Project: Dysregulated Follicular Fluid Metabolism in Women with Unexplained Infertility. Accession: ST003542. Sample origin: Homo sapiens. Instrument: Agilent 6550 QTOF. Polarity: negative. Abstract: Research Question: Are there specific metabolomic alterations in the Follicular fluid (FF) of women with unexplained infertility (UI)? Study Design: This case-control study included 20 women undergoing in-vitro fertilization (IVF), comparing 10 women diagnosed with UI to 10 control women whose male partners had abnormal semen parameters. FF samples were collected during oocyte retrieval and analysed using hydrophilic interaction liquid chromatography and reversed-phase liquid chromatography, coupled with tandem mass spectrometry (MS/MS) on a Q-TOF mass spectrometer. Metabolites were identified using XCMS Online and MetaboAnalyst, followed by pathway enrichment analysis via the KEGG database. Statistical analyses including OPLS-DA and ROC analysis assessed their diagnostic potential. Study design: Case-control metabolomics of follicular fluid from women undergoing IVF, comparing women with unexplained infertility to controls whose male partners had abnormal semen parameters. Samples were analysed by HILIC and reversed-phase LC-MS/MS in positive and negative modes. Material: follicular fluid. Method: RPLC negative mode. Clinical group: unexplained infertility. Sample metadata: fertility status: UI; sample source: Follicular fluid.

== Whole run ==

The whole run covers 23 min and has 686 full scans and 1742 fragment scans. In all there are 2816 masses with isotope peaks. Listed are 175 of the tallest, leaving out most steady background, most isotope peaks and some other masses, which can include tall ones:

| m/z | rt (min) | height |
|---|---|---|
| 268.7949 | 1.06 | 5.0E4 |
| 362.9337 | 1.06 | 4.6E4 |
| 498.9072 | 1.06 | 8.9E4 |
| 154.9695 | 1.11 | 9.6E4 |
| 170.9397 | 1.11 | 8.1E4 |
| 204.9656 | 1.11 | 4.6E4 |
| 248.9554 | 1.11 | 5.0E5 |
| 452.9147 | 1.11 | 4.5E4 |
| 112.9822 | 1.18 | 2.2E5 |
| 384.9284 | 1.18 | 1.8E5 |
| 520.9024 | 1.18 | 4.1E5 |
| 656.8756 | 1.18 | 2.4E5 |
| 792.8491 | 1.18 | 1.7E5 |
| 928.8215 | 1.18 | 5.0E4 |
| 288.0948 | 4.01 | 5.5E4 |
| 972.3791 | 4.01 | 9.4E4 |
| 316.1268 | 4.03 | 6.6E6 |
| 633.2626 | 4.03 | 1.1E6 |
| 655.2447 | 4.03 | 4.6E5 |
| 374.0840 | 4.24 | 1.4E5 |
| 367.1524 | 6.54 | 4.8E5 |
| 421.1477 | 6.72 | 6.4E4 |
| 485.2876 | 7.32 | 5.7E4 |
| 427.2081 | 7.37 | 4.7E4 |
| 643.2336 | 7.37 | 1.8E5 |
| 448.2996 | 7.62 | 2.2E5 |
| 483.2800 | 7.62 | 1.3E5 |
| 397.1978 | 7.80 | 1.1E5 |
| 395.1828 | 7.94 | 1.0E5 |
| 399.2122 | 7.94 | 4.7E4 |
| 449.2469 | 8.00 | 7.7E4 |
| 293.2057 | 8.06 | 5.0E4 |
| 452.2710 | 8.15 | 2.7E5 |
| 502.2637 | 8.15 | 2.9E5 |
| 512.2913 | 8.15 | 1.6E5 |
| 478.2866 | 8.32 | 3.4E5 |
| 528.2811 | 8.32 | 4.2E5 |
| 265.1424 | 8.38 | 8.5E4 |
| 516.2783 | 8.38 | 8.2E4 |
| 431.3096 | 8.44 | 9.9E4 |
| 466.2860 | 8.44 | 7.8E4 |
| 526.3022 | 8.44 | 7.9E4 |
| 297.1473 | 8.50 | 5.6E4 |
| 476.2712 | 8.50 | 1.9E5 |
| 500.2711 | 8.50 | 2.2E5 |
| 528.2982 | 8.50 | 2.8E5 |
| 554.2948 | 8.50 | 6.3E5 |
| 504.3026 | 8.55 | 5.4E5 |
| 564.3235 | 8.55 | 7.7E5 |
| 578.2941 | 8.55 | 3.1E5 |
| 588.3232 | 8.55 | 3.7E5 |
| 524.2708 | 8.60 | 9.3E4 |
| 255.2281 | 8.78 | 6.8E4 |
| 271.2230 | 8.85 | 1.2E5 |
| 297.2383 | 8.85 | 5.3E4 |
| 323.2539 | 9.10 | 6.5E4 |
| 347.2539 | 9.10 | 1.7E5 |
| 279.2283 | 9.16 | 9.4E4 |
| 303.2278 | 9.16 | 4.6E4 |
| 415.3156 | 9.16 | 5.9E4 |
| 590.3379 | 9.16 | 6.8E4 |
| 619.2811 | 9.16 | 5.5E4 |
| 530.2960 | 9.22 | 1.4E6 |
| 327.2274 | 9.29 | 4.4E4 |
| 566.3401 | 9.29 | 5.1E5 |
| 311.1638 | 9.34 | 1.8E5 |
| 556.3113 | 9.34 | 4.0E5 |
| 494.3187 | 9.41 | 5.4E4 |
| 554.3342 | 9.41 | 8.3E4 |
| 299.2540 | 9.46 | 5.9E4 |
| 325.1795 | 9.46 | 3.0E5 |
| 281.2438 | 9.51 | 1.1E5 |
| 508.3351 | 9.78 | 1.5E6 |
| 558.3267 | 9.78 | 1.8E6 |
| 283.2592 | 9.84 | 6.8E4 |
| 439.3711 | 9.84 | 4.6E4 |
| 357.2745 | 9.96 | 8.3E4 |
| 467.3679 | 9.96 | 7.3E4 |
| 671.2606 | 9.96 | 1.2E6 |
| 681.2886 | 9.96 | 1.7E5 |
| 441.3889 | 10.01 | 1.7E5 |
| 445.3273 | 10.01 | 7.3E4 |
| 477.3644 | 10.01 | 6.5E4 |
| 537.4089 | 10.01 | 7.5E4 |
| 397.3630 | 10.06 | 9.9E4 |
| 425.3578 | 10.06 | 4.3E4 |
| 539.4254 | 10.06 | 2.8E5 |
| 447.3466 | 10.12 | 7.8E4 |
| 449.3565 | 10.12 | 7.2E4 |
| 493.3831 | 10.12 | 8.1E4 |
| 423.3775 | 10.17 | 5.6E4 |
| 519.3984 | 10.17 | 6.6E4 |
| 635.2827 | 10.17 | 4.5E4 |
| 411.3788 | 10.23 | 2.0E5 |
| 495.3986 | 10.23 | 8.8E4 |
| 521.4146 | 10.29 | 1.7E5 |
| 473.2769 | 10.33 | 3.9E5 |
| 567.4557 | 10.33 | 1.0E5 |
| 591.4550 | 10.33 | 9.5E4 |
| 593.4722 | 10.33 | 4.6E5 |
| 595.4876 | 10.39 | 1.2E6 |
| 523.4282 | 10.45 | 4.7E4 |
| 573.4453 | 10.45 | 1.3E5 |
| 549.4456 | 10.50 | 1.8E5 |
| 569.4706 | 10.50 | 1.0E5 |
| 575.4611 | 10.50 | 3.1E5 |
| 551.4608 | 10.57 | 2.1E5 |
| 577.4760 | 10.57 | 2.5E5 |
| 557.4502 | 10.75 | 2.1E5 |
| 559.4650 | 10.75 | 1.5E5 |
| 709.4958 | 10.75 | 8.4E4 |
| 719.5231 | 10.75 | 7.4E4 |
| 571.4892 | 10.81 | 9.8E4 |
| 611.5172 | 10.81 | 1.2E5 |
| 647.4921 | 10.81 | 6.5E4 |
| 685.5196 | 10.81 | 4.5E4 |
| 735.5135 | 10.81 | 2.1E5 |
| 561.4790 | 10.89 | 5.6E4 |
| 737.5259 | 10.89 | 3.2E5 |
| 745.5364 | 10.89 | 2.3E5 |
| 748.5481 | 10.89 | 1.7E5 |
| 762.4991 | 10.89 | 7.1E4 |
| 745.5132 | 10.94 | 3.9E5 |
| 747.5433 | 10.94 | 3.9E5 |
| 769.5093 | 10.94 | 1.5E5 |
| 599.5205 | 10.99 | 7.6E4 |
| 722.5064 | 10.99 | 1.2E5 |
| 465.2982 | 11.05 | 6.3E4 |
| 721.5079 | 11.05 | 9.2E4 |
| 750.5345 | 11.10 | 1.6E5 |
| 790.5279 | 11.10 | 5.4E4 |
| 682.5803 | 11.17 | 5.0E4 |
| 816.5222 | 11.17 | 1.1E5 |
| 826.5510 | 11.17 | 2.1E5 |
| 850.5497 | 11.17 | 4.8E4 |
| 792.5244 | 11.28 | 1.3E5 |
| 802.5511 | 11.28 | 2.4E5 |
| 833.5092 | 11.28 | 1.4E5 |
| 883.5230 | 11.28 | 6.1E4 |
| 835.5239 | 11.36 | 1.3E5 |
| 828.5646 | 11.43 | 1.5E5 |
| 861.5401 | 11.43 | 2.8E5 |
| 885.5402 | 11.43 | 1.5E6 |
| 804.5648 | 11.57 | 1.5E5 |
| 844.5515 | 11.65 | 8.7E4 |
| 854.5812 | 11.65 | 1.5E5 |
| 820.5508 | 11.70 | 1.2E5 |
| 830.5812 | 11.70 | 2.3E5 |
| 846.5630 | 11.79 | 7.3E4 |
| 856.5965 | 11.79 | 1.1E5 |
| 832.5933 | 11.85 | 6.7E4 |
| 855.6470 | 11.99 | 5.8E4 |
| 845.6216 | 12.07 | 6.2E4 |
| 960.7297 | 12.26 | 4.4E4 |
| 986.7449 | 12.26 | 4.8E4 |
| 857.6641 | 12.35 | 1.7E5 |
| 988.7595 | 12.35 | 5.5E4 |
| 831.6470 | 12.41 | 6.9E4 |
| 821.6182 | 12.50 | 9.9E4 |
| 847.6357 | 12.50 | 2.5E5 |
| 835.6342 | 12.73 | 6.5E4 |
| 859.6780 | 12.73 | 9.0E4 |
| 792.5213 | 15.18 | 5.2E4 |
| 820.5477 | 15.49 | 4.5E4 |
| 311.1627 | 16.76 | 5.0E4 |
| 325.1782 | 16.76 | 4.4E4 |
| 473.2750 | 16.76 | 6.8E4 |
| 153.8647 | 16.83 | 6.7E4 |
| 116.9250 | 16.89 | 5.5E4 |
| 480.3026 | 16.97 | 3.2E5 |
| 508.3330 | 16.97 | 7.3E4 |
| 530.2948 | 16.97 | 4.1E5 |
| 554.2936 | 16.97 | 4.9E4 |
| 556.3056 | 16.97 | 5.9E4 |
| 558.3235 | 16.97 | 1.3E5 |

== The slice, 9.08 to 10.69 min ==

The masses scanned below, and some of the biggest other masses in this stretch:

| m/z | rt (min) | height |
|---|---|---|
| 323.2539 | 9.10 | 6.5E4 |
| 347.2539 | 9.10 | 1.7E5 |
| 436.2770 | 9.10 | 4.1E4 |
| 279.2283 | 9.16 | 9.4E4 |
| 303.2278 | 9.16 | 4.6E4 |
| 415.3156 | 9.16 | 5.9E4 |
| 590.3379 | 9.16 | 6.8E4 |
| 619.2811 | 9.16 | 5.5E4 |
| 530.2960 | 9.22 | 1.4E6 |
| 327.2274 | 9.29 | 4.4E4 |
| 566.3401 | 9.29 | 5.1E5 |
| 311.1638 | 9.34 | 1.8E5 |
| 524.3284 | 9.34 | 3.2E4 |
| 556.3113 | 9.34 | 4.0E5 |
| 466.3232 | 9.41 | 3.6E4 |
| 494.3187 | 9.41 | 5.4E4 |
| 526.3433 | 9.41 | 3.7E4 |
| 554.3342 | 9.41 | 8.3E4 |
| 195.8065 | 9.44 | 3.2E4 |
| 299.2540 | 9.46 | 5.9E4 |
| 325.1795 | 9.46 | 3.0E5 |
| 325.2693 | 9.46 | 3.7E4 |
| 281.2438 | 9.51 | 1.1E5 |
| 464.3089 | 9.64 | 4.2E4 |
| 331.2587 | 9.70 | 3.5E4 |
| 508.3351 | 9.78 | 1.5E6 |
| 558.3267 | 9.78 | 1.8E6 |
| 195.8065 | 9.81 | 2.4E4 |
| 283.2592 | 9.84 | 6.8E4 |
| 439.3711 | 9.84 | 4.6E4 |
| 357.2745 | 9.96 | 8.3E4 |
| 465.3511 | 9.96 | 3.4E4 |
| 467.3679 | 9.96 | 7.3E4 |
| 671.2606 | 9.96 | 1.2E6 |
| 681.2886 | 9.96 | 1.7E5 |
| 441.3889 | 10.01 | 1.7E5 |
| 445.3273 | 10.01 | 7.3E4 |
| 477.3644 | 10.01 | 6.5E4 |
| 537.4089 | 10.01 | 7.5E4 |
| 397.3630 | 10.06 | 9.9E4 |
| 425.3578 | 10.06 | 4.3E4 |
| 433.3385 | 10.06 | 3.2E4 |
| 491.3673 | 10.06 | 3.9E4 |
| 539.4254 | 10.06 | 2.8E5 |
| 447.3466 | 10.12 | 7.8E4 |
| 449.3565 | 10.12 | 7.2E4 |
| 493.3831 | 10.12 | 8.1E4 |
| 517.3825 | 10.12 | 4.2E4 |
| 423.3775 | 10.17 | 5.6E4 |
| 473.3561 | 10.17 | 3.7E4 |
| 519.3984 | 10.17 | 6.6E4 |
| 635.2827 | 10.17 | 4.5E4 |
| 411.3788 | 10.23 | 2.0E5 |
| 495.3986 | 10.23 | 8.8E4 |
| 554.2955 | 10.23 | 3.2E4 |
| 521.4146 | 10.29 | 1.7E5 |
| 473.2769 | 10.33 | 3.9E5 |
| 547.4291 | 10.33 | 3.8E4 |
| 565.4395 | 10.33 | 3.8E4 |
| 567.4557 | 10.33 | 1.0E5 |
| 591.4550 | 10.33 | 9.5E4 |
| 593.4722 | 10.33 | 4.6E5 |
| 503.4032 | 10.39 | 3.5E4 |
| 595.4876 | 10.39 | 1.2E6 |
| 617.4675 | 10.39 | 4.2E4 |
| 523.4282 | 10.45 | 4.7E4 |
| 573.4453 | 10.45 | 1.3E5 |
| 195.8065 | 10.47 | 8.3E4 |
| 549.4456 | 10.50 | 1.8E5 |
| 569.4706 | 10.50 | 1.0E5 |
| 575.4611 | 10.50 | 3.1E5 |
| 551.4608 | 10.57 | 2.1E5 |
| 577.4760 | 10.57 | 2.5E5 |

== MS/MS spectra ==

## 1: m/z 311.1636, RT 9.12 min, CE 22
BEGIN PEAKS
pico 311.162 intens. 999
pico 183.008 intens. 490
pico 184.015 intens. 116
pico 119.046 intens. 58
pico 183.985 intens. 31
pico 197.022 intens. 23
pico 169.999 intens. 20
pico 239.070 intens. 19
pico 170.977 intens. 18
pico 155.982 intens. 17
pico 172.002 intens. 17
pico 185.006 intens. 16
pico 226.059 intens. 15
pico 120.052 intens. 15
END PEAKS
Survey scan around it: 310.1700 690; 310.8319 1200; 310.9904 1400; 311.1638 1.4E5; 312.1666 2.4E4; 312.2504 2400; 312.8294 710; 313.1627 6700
Formula candidates: C20H23O3- 0.92. If right, neutral C20H24O3, [M-H]-.

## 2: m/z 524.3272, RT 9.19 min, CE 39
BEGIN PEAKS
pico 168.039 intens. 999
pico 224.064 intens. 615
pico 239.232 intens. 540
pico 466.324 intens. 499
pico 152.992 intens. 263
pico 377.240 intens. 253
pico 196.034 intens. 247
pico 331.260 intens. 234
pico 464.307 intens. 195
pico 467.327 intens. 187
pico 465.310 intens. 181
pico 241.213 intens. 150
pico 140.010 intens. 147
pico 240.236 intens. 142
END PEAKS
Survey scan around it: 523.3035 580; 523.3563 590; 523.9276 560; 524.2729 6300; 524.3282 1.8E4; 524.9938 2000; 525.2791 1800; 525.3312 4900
Losses from the precursor: C2H4O2 to 464.307.

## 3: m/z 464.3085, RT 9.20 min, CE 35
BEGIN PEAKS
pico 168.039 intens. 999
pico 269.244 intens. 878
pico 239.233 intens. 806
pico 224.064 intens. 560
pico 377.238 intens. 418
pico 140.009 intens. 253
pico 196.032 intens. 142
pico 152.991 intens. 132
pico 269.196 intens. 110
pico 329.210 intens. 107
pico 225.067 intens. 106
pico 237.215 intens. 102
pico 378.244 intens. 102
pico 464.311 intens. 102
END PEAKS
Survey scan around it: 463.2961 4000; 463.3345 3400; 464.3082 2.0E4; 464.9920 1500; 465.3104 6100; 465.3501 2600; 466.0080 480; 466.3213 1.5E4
Tentative composition C23H47NO6P-. This scan alone may not settle the call. Some main peaks are unassigned, so the spectrum may be mixed.

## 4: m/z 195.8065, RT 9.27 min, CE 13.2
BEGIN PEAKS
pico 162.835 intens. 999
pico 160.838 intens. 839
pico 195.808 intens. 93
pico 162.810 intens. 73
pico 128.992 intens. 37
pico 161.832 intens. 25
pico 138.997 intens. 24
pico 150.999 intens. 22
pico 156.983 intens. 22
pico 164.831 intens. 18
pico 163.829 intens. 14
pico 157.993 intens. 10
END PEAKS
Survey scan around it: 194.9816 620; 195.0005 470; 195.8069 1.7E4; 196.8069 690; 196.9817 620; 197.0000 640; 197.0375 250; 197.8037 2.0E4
Likely inorganic or metal-containing ion. Confidence 0.80.

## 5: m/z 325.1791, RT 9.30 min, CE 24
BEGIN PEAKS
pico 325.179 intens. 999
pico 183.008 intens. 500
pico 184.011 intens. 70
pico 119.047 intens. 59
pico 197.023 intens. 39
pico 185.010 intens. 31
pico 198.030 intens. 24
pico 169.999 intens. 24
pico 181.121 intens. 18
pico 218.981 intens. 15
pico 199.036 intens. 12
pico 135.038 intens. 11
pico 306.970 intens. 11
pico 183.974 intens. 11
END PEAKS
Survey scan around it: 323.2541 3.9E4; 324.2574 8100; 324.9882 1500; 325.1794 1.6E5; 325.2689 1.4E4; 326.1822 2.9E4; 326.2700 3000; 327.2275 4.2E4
Reads as iron adduct ion (FeC12H33N2O4-). Confidence 0.54.

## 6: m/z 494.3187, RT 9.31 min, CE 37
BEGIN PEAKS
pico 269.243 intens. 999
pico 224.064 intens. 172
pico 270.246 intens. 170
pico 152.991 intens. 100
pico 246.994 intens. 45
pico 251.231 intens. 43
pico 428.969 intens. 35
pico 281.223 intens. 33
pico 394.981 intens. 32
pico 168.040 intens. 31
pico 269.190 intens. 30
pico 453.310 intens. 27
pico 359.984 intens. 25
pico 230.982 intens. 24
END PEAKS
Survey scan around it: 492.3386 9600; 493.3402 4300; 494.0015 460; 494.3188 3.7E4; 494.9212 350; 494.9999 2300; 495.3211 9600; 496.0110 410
Tentative composition C24H49NO7P-. This scan alone may not settle the call. Some main peaks are unassigned, so the spectrum may be mixed.

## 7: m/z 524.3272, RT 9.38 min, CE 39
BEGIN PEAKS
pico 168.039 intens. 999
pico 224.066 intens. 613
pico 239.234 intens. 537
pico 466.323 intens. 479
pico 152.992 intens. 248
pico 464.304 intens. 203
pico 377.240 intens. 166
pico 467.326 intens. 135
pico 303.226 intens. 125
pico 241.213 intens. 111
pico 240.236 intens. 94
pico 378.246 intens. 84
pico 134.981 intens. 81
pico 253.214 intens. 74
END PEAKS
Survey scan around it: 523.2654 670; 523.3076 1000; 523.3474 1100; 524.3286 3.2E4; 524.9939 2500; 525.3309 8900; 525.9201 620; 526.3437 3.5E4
Losses from the precursor: C2H4O2 to 464.304.

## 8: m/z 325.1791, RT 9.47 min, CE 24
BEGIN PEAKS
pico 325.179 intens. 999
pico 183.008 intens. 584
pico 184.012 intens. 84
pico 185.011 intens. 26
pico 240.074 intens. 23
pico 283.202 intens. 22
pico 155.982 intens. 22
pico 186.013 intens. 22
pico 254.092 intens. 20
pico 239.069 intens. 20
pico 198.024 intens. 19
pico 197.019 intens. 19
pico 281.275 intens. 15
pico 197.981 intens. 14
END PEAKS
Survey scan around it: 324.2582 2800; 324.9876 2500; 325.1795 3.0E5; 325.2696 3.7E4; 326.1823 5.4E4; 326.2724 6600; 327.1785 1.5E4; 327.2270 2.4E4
Reads as iron adduct ion (FeC12H33N2O4-). Confidence 0.54.

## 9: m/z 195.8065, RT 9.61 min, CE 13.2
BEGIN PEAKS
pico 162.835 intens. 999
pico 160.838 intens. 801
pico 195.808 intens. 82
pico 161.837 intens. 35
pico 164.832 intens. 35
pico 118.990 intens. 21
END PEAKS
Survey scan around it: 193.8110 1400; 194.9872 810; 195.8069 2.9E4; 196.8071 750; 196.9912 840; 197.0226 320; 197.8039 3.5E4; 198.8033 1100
Likely inorganic or metal-containing ion. Confidence 0.80.

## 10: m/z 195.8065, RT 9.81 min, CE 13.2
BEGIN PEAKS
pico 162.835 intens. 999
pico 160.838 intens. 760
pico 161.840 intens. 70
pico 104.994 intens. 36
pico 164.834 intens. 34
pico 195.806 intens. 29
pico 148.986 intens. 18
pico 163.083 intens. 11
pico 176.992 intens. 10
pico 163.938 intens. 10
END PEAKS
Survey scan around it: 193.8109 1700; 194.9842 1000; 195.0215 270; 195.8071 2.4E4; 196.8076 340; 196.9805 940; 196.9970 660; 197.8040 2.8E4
Likely inorganic or metal-containing ion. Confidence 0.80.

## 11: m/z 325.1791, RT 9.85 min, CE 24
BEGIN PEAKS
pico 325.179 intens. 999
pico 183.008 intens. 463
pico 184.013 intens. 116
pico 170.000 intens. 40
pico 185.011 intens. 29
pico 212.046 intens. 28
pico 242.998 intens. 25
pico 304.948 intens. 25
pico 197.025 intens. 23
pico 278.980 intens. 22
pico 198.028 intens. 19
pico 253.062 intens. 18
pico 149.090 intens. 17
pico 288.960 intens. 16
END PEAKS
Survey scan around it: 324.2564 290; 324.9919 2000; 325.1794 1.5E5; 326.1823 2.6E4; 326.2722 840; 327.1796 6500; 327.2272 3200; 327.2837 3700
Formula candidates: C21H25O3- 0.29.

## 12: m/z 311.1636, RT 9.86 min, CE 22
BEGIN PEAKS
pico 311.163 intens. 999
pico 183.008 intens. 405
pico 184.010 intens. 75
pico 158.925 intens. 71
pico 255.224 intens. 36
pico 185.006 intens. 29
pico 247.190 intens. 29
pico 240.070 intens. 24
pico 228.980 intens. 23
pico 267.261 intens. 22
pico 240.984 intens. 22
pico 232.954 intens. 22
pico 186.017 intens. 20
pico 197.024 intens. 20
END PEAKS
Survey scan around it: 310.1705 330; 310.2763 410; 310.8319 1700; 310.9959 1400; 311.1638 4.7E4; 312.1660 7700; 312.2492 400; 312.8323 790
Tentative composition C20H23O3-. Confidence 0.61.

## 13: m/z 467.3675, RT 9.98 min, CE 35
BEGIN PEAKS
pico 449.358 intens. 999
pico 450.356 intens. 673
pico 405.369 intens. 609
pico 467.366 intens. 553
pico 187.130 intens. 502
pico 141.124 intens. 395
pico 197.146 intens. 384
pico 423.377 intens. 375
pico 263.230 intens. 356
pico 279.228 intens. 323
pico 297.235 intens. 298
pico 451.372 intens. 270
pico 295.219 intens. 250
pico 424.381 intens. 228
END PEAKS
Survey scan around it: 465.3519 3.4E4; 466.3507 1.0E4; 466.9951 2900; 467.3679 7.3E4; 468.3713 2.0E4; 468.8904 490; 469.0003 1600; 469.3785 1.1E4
Losses from the precursor: H2O to 449.358, CO2 to 423.377.

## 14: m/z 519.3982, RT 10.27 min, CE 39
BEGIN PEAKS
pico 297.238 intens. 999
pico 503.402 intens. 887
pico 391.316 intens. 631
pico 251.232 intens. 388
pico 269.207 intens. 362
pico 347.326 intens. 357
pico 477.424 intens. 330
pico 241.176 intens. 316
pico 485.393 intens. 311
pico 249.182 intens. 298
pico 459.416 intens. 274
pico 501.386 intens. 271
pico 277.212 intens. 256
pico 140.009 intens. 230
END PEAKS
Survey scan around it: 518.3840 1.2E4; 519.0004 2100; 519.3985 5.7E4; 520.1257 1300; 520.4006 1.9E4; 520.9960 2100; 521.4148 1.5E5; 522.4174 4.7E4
Losses from the precursor: H2O to 501.386.

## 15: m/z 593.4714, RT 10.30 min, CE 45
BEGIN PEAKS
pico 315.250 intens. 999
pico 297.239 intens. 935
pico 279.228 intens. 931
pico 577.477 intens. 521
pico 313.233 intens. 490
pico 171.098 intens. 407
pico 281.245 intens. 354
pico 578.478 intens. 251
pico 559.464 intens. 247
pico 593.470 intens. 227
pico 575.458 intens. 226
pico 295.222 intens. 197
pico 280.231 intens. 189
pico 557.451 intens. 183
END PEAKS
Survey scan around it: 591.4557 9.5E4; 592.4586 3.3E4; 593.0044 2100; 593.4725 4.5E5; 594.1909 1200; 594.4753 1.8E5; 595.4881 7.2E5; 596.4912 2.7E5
Tentative composition C36H65O6-. Another ion of the same compound would help confirm this. Some main peaks are unassigned, so the spectrum may be mixed.

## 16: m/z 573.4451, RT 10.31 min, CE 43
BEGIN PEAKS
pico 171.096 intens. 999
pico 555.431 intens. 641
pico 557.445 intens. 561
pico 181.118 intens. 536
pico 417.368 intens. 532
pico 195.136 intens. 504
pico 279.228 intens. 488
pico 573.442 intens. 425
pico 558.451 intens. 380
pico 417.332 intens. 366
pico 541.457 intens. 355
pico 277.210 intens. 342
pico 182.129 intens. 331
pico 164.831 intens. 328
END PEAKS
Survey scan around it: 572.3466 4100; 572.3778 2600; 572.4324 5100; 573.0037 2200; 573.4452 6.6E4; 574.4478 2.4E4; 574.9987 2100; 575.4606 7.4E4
Tentative composition C36H61O5-. This scan alone may not settle the call. Some main peaks are unassigned, so the spectrum may be mixed.

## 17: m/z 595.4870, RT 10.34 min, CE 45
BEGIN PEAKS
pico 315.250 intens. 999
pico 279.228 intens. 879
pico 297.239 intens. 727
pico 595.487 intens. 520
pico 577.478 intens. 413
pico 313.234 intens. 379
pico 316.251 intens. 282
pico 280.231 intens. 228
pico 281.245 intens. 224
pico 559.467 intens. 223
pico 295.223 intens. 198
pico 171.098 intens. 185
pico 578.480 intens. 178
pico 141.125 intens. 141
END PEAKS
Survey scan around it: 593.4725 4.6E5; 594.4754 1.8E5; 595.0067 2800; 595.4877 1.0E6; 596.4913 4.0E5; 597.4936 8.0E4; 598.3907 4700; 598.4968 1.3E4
Possibly a dimer of the ion at 297.239. Losses from the precursor: H2O to 577.478, 2 H2O to 559.467.

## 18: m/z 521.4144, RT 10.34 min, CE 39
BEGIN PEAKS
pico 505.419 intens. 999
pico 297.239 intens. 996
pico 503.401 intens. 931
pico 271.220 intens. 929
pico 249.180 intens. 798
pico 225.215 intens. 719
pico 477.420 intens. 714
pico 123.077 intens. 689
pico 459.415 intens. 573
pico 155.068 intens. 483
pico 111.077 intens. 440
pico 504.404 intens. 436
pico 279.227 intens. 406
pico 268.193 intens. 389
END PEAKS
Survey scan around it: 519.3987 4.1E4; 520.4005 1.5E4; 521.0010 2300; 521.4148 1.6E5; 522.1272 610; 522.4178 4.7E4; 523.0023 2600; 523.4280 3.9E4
Tentative composition C32H57O5-. This scan alone may not settle the call. Some main peaks are unassigned, so the spectrum may be mixed.

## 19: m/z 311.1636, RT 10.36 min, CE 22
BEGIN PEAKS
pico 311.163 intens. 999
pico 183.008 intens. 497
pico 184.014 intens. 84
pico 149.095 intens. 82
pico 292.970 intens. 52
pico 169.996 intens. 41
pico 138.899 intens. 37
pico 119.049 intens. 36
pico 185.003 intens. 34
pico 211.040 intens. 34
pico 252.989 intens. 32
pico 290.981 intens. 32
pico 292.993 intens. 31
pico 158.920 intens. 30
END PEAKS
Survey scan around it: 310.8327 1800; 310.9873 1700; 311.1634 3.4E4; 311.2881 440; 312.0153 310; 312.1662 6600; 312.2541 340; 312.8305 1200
Tentative composition C20H23O3-. This scan alone may not settle the call.

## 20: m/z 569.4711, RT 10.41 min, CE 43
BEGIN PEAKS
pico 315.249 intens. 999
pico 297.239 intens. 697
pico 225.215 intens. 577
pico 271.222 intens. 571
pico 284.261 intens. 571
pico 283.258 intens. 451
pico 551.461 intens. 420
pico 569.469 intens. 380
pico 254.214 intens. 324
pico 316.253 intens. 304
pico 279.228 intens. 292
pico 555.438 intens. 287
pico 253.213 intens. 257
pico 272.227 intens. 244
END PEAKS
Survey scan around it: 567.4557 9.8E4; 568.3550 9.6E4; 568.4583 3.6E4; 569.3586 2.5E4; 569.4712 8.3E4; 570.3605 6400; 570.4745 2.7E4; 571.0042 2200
Losses from the precursor: H2O to 551.461.

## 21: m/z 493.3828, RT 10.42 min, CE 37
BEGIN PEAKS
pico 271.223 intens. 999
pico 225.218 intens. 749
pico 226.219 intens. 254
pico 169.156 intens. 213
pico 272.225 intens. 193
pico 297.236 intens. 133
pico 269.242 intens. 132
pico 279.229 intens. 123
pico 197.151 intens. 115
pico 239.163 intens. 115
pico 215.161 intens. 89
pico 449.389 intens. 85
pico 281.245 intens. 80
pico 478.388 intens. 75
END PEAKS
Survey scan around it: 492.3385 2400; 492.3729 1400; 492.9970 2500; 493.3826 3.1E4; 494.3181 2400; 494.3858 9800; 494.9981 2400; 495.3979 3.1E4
No annotation.

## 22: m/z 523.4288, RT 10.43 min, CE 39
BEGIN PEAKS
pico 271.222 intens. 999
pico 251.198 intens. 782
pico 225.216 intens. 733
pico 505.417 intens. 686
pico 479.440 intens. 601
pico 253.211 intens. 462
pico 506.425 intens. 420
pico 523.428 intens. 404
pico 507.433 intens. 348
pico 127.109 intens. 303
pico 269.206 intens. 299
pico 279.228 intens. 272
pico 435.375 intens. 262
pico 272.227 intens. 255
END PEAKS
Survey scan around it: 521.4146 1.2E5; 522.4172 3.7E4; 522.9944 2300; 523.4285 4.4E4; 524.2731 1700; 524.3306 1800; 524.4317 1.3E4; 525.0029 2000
Losses from the precursor: H2O to 505.417, CO2 to 479.440.

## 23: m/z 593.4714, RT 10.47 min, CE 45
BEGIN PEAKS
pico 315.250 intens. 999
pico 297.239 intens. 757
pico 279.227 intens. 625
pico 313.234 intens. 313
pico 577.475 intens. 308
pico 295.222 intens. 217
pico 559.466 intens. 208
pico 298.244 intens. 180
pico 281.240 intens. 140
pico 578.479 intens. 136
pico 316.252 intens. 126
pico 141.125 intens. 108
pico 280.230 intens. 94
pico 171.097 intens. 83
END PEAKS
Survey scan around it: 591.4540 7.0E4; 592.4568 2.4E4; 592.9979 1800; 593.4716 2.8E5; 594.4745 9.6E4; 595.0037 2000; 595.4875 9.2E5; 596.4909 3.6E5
Tentative composition C36H65O6-. Another ion of the same compound would help confirm this. Some main peaks are unassigned, so the spectrum may be mixed.

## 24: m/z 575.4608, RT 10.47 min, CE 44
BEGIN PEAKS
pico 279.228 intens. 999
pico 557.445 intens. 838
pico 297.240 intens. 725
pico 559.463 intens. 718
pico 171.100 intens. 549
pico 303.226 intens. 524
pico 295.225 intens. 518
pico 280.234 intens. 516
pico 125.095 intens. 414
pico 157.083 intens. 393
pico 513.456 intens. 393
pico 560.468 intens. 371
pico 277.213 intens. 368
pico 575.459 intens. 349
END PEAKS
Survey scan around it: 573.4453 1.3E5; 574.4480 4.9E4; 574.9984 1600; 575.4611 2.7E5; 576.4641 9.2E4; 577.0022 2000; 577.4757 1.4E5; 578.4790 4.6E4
Composition C36H63O5-; not identified further. This scan alone may not settle the call. Some main peaks are unassigned, so the spectrum may be mixed.

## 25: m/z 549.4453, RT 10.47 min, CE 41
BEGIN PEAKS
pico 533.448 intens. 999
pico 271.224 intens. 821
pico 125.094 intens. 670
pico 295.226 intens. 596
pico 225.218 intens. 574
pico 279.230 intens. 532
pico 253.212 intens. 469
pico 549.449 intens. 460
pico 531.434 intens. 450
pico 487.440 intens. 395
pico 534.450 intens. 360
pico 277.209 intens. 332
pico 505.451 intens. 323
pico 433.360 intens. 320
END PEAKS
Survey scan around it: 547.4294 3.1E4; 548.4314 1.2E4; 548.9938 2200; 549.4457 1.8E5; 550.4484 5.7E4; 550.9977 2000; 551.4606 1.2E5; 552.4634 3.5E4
Tentative composition C34H61O5-. This scan alone may not settle the call. Some main peaks are unassigned, so the spectrum may be mixed.

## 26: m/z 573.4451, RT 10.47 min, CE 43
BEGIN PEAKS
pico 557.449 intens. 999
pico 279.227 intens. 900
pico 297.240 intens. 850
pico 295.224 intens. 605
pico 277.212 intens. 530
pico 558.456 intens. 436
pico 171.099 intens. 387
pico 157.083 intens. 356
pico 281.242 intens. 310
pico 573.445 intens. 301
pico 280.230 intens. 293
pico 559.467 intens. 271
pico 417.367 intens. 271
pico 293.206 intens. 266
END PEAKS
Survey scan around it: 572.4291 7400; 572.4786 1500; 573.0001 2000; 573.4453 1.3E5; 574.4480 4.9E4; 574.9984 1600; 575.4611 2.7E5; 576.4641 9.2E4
Tentative composition C36H61O5-. This scan alone may not settle the call. Some main peaks are unassigned, so the spectrum may be mixed.

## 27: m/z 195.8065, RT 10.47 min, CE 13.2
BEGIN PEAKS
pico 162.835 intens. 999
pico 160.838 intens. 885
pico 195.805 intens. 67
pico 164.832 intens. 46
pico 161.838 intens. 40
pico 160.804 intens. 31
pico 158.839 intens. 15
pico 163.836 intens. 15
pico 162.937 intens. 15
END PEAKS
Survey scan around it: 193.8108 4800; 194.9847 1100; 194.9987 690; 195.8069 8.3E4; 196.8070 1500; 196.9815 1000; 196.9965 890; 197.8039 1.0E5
Likely inorganic or metal-containing ion. Confidence 0.80.

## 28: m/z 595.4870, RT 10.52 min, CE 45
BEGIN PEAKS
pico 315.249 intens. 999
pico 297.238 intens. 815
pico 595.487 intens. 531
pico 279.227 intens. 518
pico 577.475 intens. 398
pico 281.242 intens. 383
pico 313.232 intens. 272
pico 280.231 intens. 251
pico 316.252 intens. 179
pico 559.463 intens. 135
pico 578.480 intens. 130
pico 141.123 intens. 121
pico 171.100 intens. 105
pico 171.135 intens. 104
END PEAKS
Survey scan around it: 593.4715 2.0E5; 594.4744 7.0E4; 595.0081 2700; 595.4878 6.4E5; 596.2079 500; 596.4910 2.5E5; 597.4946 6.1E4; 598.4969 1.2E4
Tentative composition C36H67O6-. Another ion of the same compound would help confirm this. Some main peaks are unassigned, so the spectrum may be mixed.

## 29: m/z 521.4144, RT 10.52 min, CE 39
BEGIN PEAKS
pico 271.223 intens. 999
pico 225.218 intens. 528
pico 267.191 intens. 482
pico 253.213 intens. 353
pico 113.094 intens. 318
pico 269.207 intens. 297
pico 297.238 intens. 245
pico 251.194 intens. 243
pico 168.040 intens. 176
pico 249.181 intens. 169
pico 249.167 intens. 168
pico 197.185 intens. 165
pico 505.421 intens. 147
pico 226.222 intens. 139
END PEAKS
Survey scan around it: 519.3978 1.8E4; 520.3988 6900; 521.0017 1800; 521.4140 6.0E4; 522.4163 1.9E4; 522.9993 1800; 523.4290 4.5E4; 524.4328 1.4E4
Tentative composition C32H57O5-. This scan alone may not settle the call. Some main peaks are unassigned, so the spectrum may be mixed.

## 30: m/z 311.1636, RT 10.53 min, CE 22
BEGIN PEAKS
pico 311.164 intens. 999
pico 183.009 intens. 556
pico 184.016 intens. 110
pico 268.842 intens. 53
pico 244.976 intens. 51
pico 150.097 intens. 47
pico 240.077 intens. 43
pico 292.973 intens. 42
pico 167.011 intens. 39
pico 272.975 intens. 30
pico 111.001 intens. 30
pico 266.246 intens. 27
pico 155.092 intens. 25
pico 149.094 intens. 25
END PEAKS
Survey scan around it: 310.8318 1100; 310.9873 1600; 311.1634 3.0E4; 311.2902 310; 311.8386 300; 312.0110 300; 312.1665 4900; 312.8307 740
Tentative composition C20H23O3-. This scan alone may not settle the call.

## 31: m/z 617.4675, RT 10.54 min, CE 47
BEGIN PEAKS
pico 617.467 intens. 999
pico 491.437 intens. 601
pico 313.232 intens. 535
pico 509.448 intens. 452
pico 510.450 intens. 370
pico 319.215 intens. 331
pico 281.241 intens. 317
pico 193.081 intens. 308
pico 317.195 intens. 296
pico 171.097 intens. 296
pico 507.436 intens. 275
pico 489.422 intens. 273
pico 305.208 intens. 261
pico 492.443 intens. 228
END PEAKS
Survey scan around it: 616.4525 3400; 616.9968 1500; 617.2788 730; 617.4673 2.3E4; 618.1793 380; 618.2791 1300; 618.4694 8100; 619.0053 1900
Tentative composition C36H66NaO6-. Another ion of the same compound would help confirm this. Some main peaks are unassigned, so the spectrum may be mixed.

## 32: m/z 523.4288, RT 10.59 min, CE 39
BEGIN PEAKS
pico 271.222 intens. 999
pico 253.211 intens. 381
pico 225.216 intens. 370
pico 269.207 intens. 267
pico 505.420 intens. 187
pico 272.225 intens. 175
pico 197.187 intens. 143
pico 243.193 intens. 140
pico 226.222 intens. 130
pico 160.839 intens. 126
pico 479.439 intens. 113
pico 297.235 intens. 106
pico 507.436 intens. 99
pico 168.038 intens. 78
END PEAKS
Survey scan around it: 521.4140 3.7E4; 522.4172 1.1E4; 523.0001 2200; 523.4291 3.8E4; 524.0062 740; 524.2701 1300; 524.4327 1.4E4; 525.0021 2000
Losses from the precursor: H2O to 505.420, CO2 to 479.439.

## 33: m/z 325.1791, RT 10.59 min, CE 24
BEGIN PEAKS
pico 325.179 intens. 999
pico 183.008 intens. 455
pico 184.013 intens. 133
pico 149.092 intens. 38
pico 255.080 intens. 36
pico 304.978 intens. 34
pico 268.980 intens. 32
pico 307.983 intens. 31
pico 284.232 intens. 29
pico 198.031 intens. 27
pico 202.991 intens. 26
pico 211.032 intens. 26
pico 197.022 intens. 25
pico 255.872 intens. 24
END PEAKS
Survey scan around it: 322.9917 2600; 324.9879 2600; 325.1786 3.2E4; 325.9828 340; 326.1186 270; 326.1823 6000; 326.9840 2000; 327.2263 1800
Tentative composition C21H25O3-. This scan alone may not settle the call. Confidence 0.82.

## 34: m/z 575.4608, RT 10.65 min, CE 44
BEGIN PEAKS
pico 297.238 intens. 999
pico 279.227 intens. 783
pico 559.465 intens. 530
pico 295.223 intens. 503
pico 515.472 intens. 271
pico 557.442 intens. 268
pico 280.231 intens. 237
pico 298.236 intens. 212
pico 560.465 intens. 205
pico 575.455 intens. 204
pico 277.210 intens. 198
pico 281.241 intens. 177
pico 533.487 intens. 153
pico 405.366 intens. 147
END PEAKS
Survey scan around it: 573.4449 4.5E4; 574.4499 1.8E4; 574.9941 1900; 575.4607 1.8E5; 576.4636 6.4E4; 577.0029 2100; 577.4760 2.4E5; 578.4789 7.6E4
Composition C36H63O5-; not identified further. This scan alone may not settle the call. Some main peaks are unassigned, so the spectrum may be mixed.

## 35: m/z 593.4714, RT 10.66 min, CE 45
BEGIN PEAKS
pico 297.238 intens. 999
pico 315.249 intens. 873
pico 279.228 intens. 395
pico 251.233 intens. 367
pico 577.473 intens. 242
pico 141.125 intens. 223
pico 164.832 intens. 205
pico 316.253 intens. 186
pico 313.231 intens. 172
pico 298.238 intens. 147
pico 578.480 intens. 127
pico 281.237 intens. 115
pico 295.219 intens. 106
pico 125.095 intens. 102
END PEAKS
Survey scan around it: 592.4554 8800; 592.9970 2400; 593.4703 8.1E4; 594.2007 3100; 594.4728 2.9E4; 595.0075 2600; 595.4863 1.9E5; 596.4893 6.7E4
Tentative composition C36H65O6-. This scan alone may not settle the call. Some main peaks are unassigned, so the spectrum may be mixed.

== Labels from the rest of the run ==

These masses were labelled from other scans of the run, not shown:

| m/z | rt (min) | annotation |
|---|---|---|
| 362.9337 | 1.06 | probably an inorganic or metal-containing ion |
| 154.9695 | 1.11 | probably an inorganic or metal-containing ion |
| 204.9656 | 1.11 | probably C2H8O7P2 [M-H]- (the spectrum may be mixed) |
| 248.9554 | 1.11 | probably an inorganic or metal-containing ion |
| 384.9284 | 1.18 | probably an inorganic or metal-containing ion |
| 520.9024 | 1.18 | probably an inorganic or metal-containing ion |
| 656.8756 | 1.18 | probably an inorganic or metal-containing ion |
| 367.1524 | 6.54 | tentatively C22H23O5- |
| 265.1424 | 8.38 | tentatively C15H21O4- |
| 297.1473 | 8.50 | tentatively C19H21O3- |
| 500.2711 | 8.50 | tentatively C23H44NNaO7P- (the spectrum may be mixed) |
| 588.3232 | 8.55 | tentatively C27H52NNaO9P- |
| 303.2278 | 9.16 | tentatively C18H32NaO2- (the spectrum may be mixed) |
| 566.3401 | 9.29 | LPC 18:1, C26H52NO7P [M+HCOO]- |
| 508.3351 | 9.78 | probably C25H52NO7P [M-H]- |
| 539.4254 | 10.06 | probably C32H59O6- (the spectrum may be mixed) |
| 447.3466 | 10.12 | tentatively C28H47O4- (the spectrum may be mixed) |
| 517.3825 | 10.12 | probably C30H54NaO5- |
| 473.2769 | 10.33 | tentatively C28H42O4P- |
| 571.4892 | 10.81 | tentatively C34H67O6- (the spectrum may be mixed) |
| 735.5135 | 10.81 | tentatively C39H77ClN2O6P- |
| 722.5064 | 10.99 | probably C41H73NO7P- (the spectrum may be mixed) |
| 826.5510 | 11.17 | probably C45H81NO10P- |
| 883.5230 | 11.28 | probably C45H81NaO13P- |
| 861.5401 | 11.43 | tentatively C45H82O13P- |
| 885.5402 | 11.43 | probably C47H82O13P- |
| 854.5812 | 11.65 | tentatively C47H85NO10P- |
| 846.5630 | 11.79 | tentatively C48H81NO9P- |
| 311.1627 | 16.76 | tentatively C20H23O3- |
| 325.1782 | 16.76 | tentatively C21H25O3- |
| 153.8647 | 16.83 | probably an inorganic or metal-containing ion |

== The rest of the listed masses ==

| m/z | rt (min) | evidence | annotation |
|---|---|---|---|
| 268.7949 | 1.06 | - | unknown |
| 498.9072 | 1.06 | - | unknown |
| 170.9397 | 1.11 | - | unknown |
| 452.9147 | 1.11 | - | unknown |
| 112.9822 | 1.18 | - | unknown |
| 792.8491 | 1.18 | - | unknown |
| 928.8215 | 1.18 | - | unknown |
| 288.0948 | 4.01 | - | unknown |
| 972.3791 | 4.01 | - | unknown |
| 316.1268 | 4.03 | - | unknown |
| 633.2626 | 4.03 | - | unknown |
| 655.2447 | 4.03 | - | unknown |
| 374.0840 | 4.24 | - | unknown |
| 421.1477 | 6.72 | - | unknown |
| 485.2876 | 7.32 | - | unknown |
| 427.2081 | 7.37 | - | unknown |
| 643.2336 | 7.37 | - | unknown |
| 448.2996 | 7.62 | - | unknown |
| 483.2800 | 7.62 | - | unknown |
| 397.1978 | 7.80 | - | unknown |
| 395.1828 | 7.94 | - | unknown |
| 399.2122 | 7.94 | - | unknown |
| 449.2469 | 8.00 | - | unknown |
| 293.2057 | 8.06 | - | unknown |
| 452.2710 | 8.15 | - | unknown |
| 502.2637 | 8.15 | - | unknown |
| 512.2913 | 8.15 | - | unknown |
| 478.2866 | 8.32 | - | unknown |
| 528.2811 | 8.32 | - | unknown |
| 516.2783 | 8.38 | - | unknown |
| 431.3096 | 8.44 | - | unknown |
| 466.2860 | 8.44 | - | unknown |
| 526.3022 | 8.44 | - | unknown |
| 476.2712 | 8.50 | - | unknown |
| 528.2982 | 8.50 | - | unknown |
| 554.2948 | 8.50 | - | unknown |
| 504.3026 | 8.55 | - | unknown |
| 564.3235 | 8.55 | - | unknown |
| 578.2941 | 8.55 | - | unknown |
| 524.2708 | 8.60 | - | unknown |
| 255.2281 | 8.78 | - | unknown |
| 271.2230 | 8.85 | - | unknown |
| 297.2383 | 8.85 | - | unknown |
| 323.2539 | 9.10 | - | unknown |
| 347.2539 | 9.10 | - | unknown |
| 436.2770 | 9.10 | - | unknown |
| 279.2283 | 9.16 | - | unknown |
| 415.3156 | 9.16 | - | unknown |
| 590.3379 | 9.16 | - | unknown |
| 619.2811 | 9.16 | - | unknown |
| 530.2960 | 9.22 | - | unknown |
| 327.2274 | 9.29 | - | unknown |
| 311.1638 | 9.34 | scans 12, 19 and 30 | tentatively C20H23O3- |
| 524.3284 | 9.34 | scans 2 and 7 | unknown |
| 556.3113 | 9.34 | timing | probably [M+Cl]- of the molecule that gives 566.3401 (LPC 18:1) |
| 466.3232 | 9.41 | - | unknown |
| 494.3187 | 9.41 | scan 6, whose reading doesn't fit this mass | unknown |
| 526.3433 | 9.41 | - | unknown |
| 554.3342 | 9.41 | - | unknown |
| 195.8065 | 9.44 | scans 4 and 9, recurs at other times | probably an inorganic or metal-containing ion (perhaps background, or a peak's tail) |
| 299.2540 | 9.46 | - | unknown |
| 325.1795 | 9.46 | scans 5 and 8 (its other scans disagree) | probably an iron adduct ion |
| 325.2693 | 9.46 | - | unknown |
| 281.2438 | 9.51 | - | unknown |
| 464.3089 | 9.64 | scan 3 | tentatively C23H47NO6P- (the spectrum may be mixed) |
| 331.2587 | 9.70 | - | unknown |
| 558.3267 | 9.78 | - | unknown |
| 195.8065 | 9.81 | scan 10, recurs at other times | probably an inorganic or metal-containing ion (perhaps background, or a peak's tail) |
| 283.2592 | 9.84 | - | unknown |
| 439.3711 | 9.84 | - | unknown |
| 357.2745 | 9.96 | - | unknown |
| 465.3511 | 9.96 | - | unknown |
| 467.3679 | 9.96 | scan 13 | unknown |
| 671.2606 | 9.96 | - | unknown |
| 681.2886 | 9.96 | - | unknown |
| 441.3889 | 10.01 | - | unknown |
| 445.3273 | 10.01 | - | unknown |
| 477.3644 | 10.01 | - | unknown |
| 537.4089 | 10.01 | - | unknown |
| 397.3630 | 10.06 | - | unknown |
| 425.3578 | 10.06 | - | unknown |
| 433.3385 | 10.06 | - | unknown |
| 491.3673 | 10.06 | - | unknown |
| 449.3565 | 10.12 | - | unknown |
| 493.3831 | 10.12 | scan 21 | unknown |
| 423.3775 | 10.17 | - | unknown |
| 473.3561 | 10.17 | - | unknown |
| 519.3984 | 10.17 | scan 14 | unknown |
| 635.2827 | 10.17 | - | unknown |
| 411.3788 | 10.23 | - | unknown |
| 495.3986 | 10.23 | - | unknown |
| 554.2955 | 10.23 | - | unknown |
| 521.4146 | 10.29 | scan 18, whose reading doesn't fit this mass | unknown |
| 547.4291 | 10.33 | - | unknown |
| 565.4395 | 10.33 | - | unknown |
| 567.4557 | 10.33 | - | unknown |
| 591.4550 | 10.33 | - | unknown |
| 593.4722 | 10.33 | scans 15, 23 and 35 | tentatively C36H65O6- (the spectrum may be mixed) |
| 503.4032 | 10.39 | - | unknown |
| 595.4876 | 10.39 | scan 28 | tentatively C36H67O6- (the spectrum may be mixed) |
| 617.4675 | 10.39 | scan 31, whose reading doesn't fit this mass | unknown |
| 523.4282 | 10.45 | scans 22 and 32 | unknown |
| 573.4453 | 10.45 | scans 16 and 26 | tentatively C36H61O5- (the spectrum may be mixed) |
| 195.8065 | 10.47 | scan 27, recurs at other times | probably an inorganic or metal-containing ion (perhaps background, or a peak's tail) |
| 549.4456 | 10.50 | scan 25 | tentatively C34H61O5- (the spectrum may be mixed) |
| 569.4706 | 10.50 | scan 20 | unknown |
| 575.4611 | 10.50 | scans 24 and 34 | probably C36H63O5- (the spectrum may be mixed) |
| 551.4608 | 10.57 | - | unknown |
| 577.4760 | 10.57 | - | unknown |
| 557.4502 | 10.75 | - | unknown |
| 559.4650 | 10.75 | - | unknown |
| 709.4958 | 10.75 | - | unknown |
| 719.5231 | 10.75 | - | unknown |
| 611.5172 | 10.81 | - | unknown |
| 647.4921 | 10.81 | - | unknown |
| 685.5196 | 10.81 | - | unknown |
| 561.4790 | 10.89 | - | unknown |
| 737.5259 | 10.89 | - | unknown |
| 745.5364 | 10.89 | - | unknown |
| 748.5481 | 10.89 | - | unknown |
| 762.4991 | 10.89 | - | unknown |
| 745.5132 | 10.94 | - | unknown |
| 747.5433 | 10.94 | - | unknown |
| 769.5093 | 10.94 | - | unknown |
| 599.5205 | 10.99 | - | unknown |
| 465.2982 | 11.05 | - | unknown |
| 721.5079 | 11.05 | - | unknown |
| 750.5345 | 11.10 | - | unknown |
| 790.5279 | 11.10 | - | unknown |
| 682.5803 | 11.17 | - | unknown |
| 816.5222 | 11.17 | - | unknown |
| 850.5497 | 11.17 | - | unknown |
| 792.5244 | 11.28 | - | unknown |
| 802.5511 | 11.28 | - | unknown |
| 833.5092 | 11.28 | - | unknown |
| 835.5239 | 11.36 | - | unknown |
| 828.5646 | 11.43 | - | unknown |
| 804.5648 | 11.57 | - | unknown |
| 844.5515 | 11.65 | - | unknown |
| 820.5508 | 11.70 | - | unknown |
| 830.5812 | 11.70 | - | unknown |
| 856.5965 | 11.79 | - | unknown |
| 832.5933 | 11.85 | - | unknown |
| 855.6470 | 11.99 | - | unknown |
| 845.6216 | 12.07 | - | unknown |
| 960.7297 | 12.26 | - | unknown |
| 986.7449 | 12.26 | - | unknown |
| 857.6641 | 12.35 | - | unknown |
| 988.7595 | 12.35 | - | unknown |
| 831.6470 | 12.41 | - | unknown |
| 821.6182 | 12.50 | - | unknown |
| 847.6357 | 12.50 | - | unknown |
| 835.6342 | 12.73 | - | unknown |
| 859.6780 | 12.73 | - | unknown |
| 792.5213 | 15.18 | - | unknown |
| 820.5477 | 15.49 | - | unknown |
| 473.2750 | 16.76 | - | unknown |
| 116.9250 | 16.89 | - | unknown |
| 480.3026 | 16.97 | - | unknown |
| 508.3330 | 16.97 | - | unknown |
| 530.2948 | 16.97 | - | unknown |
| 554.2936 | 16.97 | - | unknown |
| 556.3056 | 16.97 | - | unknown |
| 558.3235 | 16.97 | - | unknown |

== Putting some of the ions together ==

- At 9.29 min, 2 masses probably come from one molecule, LPC 18:1 (C26H52NO7P): 566.3401 [M+HCOO]- and 556.3113 [M+Cl]-.